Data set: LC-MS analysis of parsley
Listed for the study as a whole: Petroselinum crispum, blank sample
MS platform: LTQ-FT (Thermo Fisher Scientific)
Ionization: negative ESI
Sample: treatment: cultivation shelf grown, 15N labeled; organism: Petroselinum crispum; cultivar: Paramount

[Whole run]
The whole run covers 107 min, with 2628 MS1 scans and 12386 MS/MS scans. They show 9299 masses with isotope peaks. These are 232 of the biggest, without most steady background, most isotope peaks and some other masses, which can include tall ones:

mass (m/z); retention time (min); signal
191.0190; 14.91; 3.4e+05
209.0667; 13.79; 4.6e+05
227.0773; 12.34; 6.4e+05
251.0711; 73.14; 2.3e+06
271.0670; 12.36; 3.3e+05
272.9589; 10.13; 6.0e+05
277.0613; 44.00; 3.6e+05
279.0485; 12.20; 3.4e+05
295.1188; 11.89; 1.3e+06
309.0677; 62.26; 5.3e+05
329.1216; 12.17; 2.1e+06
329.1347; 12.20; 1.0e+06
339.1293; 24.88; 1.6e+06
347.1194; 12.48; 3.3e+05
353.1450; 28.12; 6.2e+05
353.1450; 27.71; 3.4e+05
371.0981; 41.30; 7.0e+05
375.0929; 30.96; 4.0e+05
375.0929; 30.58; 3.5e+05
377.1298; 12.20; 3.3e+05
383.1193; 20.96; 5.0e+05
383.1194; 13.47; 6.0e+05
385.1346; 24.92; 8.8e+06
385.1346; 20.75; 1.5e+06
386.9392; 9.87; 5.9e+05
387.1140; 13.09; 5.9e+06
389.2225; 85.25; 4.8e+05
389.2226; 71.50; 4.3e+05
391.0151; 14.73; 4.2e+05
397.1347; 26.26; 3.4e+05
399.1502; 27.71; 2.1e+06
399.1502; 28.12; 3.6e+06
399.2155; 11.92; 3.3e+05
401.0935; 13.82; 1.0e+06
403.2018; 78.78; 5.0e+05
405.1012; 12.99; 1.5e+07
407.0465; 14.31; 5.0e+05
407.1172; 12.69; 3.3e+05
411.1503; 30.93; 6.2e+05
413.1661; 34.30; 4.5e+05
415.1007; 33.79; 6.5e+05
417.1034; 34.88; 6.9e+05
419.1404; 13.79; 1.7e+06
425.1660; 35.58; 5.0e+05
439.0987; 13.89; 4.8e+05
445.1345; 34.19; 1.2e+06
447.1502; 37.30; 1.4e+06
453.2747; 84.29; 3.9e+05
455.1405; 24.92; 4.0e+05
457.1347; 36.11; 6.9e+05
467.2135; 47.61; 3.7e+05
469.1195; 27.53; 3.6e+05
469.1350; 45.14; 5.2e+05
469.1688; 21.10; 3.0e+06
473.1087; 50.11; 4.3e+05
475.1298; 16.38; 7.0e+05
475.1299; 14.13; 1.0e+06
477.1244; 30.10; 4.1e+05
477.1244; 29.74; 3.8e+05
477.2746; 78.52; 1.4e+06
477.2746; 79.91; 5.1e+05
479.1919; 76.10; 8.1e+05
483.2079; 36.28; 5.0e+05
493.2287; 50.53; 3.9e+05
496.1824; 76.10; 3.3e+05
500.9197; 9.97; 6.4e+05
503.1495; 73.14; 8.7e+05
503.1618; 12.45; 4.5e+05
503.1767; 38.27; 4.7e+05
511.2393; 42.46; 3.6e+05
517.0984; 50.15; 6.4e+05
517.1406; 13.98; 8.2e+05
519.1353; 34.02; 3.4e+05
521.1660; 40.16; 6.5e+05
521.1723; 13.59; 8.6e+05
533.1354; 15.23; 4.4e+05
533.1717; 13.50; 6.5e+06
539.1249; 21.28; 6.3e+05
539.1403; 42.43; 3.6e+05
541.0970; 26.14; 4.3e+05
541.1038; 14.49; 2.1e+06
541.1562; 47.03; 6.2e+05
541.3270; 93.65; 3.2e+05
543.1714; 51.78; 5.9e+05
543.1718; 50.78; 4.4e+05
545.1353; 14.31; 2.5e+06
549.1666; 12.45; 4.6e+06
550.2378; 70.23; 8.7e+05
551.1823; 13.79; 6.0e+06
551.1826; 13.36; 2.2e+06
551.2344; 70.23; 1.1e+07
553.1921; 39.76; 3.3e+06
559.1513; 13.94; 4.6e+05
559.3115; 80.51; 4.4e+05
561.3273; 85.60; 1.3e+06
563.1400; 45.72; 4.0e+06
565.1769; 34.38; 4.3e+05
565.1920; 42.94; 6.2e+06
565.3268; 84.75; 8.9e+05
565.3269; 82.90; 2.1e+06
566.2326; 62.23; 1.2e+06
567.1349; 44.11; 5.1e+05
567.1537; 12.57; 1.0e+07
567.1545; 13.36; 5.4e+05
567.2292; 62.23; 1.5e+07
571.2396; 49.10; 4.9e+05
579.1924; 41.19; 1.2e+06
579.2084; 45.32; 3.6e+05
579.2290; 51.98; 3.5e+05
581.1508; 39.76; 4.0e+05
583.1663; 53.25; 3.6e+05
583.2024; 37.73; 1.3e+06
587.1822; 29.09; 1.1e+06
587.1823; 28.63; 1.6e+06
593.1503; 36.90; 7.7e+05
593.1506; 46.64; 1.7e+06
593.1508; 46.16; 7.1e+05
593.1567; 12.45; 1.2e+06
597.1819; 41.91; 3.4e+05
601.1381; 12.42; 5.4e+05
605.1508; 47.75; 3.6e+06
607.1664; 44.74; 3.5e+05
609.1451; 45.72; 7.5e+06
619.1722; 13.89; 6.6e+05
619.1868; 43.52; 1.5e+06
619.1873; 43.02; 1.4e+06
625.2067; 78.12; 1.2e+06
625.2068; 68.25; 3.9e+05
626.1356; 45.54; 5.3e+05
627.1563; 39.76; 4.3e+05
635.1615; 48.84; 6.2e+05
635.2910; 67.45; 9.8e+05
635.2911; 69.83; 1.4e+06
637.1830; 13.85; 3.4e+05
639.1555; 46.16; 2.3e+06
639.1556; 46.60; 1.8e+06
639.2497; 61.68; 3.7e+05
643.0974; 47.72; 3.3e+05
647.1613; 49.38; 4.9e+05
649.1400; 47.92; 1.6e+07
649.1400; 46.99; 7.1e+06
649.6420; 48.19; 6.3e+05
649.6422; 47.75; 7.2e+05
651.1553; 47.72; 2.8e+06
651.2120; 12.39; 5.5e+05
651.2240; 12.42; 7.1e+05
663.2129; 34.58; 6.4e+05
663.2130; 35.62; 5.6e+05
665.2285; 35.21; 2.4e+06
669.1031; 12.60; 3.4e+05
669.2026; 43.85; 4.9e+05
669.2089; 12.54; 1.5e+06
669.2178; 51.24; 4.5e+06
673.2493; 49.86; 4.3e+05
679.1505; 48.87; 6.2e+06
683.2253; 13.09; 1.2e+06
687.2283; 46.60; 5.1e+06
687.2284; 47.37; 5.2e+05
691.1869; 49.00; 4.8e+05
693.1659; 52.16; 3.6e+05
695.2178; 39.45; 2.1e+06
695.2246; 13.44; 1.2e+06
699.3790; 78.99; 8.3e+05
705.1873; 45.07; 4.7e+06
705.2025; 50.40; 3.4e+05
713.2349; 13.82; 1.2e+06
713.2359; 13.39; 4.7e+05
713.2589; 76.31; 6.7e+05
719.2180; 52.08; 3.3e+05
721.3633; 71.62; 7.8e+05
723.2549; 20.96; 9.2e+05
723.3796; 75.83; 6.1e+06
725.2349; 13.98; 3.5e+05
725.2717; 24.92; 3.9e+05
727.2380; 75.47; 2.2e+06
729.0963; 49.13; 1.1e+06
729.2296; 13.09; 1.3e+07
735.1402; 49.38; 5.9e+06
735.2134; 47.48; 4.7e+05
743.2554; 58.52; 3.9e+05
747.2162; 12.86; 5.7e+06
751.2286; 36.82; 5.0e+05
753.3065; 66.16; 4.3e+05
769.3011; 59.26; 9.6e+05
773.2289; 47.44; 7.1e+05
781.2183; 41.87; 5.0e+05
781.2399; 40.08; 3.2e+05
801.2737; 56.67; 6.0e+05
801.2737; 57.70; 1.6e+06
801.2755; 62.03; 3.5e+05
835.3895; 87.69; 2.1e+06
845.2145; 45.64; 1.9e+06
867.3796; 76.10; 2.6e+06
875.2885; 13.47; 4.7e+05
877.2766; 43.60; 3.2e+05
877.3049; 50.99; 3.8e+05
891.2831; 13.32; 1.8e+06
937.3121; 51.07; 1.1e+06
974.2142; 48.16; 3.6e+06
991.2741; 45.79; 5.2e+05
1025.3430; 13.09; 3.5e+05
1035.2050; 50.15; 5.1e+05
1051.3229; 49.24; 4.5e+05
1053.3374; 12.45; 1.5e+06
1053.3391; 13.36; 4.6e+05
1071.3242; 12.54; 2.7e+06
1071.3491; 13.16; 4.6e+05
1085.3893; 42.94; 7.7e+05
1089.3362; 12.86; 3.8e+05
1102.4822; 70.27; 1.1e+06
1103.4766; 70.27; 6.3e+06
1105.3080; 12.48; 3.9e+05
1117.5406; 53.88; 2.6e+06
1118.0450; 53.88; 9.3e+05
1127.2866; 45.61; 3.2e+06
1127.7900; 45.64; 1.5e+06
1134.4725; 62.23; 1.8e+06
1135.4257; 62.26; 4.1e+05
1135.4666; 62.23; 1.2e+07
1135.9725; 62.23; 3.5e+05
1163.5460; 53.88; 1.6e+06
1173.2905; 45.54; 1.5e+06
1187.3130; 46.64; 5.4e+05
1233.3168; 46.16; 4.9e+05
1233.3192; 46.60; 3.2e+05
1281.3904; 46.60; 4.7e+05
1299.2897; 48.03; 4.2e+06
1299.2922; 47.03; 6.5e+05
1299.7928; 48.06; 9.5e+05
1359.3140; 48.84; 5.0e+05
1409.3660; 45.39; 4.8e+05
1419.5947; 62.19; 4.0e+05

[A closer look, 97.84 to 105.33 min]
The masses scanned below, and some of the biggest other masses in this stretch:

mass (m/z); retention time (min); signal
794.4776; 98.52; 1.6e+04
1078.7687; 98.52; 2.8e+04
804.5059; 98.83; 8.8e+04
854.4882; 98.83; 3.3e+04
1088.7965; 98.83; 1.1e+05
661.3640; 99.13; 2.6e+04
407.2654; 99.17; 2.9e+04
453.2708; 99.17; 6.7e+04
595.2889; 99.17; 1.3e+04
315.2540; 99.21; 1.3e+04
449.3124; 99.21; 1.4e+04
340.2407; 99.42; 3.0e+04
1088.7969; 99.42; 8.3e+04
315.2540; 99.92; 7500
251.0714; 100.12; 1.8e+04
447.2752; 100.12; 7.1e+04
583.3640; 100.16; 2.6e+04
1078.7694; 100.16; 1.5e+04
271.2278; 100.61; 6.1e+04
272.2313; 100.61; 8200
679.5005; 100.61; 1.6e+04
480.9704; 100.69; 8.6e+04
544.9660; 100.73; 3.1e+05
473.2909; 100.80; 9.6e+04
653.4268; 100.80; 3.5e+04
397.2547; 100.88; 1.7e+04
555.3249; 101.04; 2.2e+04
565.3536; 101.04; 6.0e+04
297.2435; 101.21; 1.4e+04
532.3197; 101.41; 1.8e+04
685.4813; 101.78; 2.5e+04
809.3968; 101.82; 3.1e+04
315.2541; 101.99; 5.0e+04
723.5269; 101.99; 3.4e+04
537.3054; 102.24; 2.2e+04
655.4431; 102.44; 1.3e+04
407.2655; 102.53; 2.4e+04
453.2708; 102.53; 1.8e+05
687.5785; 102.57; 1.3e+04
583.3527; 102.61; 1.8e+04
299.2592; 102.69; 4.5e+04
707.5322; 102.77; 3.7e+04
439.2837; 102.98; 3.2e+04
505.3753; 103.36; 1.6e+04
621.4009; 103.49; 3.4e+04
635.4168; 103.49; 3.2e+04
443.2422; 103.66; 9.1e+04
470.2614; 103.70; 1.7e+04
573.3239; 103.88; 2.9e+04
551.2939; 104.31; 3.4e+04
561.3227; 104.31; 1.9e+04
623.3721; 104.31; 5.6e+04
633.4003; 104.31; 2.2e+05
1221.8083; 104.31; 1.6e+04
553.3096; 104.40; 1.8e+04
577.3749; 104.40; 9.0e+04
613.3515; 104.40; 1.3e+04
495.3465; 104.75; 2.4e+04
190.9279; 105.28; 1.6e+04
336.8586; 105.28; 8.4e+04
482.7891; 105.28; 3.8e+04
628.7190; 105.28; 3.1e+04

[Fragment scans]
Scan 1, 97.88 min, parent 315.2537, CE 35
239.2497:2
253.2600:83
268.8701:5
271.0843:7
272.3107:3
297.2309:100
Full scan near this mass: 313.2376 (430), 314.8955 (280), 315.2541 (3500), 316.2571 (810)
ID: Composition C18H35O4-; not identified further. This scan alone may not settle the call. Much of the strong signal is not assigned to this ion.

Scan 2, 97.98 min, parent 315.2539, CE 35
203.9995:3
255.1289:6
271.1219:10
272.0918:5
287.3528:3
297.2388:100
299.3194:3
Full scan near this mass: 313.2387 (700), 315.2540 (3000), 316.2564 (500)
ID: Likely formula C18H36O4 ([M-H]-, ion C18H35O4-).

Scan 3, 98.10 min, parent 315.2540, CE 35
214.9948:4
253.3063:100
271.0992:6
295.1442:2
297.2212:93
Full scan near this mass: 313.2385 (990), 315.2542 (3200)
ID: Ion formula probably C18H35O4-. Much of the strong signal is not assigned to this ion.

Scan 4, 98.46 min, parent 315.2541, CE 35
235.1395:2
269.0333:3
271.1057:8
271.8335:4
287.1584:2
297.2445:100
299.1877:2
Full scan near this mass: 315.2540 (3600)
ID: Likely formula C18H36O4 ([M-H]-, ion C18H35O4-).
Assigned peaks:
297.2445 C18H33O3- (H2O lost)
Possible structures for C18H36O4 [M-H]- (probability):
9,10-Dihydroxystearic acid, CCCCCCCCC(O)C(O)CCCCCCCC(=O)O, p=0.27
9,18-dihydroxyoctadecanoic acid, O=C(O)CCCCCCCC(O)CCCCCCCCCO, p=0.10
10,18-dihydroxyoctadecanoic acid, O=C(O)CCCCCCCCC(O)CCCCCCCCO, p=0.09
12,18-dihydroxyoctadecanoate, O=C(O)CCCCCCCCCCC(O)CCCCCCO, p=0.07
something else, p=0.47

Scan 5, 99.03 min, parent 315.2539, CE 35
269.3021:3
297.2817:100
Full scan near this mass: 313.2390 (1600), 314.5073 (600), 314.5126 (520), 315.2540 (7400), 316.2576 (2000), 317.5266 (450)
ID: Ion formula probably C18H35O4-. Much of the strong signal is not assigned to this ion.

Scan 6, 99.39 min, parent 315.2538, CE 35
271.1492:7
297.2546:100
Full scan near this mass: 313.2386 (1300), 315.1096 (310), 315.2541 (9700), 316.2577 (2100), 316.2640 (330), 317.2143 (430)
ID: Ion formula probably C18H35O4-. This scan alone may not settle the call. Much of the strong signal is not assigned to this ion.

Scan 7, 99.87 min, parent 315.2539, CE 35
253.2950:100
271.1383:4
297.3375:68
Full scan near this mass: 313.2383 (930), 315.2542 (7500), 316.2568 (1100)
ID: Ion formula probably C18H35O4-. Much of the strong signal is not assigned to this ion.

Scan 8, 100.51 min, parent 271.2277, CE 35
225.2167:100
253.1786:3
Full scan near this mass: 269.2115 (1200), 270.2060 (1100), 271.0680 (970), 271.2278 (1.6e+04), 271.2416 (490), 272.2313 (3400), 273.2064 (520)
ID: Composition C16H31O3-; not identified further. This scan alone may not settle the call. Much of the strong signal is not assigned to this ion.

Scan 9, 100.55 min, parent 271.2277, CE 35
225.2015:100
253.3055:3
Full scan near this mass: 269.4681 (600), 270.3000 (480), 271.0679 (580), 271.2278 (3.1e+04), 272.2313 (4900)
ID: Ion formula probably C16H31O3-. This scan alone may not settle the call. Much of the strong signal is not assigned to this ion.

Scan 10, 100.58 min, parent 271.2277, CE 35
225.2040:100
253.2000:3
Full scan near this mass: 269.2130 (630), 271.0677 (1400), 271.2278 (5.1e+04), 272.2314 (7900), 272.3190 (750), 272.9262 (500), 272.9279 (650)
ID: Ion formula probably C16H31O3-. This scan alone may not settle the call. Much of the strong signal is not assigned to this ion.

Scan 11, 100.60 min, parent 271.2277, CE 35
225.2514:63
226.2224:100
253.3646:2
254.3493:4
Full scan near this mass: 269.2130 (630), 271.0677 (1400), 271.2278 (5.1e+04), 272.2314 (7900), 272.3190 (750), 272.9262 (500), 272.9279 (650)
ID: Ion formula probably C16H31O3-. This scan alone may not settle the call. Much of the strong signal is not assigned to this ion.

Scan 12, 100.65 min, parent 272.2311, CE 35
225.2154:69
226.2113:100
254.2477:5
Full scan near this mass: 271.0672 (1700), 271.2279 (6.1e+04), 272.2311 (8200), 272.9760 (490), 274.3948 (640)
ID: Ion formula probably C16H31O3-. What was isolated is the M+1 isotope of that ion.

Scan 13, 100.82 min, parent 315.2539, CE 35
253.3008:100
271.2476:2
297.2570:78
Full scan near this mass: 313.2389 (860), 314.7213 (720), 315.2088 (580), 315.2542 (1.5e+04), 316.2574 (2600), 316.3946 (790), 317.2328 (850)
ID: Ion formula probably C18H35O4-. Much of the strong signal is not assigned to this ion.

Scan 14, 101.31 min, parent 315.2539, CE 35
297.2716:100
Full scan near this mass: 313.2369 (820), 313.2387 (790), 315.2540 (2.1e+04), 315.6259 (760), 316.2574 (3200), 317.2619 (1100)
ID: Ion formula probably C18H35O4-. Much of the strong signal is not assigned to this ion.

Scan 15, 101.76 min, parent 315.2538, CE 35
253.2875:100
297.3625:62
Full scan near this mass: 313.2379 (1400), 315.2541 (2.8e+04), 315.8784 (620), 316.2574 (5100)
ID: Ion formula probably C18H35O4-. Much of the strong signal is not assigned to this ion.

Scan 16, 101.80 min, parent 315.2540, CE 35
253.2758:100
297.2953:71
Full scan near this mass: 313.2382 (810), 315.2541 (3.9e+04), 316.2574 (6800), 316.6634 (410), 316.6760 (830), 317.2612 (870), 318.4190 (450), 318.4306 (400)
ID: Ion formula probably C18H35O4-. Much of the strong signal is not assigned to this ion.

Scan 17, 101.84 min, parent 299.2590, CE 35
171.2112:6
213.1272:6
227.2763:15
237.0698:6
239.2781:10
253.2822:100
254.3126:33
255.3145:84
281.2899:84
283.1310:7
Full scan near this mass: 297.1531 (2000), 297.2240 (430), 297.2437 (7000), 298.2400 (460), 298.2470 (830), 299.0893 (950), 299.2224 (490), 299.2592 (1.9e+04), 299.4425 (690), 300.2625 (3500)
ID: Ion formula probably C18H35O3-. This scan alone may not settle the call. Much of the strong signal is not assigned to this ion.

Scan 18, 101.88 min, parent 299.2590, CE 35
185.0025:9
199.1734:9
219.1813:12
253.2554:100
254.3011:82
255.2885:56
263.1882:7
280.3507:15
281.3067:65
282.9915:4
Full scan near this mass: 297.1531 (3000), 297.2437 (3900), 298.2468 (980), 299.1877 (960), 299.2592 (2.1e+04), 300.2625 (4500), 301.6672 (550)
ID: Ion formula probably C18H35O3-. Much of the strong signal is not assigned to this ion.

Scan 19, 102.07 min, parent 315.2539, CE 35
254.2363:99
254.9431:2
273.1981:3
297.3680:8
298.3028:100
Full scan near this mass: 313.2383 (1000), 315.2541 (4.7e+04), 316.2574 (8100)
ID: Ion formula probably C18H35O4-. Much of the strong signal is not assigned to this ion.

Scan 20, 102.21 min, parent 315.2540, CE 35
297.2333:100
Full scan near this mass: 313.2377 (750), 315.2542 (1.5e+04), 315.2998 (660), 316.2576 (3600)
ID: Ion formula probably C18H35O4-. This scan alone may not settle the call. Much of the strong signal is not assigned to this ion.

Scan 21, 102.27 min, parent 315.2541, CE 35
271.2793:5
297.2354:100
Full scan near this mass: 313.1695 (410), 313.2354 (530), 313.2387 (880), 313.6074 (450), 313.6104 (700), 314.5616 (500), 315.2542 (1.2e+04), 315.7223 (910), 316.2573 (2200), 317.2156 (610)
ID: Ion formula probably C18H35O4-. Much of the strong signal is not assigned to this ion.

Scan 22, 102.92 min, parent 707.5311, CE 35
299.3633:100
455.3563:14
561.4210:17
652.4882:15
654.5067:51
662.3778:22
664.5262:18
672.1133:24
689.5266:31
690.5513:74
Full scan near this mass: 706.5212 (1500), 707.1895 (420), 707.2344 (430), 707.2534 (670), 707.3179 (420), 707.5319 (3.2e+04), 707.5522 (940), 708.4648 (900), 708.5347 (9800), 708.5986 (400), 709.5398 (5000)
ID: Mass differences fit HNCO to 664.5262.

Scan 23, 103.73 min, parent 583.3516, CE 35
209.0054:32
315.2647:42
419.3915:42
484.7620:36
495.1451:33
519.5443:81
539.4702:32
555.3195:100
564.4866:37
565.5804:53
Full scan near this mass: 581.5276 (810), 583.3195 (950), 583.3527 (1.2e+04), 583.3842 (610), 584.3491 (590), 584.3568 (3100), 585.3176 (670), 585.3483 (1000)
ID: Mass differences fit C2H4 to 555.3195.

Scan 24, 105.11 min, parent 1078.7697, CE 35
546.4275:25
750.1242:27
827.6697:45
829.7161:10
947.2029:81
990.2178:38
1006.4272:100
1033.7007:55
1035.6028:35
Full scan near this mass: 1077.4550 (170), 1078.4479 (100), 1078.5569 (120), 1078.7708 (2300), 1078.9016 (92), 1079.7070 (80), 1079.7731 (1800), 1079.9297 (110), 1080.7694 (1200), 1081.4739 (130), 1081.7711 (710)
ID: Ion formula probably C61H109NO12P-. Much of the strong signal is not assigned to this ion.

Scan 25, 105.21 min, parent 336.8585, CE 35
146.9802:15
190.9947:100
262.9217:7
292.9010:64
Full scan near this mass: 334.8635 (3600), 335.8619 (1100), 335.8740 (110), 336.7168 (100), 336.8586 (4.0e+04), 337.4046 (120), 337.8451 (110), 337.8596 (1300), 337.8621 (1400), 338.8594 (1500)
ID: Likely inorganic or metal-containing ion.

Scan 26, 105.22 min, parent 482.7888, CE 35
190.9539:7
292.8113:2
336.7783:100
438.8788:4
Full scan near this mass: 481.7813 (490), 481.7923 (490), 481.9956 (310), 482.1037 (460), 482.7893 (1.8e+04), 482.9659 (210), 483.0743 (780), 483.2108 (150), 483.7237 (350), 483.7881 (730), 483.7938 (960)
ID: Likely inorganic or metal-containing ion. This scan alone may not settle the call.

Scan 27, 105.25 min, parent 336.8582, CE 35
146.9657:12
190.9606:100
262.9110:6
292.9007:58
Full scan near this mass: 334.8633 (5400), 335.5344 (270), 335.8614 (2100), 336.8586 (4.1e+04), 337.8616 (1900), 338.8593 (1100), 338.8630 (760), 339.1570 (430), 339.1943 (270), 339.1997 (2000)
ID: Likely inorganic or metal-containing ion.

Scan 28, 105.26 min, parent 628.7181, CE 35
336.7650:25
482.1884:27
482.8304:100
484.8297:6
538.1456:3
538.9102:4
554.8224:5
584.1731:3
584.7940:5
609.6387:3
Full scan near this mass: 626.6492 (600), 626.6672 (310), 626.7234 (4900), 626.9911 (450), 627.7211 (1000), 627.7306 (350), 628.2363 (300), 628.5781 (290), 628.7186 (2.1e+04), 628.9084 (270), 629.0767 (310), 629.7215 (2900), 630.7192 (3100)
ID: Likely inorganic or metal-containing ion.

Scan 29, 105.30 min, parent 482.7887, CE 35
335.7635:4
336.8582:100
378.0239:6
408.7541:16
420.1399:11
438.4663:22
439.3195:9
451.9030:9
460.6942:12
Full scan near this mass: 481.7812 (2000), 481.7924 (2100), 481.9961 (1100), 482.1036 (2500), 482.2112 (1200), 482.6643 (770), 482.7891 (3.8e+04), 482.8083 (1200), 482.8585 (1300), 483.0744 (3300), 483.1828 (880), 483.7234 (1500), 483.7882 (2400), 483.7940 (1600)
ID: Likely inorganic or metal-containing ion.

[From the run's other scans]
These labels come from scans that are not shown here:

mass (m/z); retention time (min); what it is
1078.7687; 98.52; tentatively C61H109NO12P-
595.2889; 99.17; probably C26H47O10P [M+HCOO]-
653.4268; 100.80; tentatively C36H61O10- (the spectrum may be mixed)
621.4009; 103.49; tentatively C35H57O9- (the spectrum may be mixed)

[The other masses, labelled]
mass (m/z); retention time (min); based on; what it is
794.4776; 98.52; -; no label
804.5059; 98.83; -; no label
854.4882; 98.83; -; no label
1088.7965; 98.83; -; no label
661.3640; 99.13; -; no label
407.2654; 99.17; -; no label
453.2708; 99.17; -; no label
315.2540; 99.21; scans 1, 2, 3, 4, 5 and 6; probably C18H36O4 [M-H]-
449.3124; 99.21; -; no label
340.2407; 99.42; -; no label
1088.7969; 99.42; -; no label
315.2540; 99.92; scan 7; tentatively C18H35O4- (the spectrum may be mixed)
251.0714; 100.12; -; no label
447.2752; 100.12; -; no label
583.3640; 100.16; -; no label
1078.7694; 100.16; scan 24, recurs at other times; tentatively C61H109NO12P- (the spectrum may be mixed) (perhaps background, or a peak's tail)
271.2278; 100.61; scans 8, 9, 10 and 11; probably C16H31O3- (the spectrum may be mixed)
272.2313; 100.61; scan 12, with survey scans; probably an isotope peak of 271.2278
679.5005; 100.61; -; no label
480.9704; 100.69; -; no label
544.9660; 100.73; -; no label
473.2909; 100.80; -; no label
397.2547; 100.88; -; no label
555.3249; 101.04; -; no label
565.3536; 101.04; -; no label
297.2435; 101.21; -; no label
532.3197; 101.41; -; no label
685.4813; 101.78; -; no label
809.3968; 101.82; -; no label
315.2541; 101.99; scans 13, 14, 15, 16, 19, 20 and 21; tentatively C18H35O4- (the spectrum may be mixed)
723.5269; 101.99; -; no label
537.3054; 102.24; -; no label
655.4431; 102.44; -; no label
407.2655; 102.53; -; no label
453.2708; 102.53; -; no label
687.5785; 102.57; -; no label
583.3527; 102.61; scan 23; no label
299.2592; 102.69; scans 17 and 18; tentatively C18H35O3- (the spectrum may be mixed)
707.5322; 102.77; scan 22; no label
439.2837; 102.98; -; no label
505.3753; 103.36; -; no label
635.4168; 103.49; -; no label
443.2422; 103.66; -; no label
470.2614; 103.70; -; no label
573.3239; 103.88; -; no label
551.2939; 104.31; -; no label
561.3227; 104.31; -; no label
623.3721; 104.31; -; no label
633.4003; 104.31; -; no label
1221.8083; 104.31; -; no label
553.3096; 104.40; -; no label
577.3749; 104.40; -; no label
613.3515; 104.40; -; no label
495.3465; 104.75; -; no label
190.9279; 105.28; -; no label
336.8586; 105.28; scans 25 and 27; probably an inorganic or metal-containing ion
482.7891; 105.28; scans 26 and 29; probably an inorganic or metal-containing ion
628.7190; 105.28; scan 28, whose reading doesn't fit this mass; no label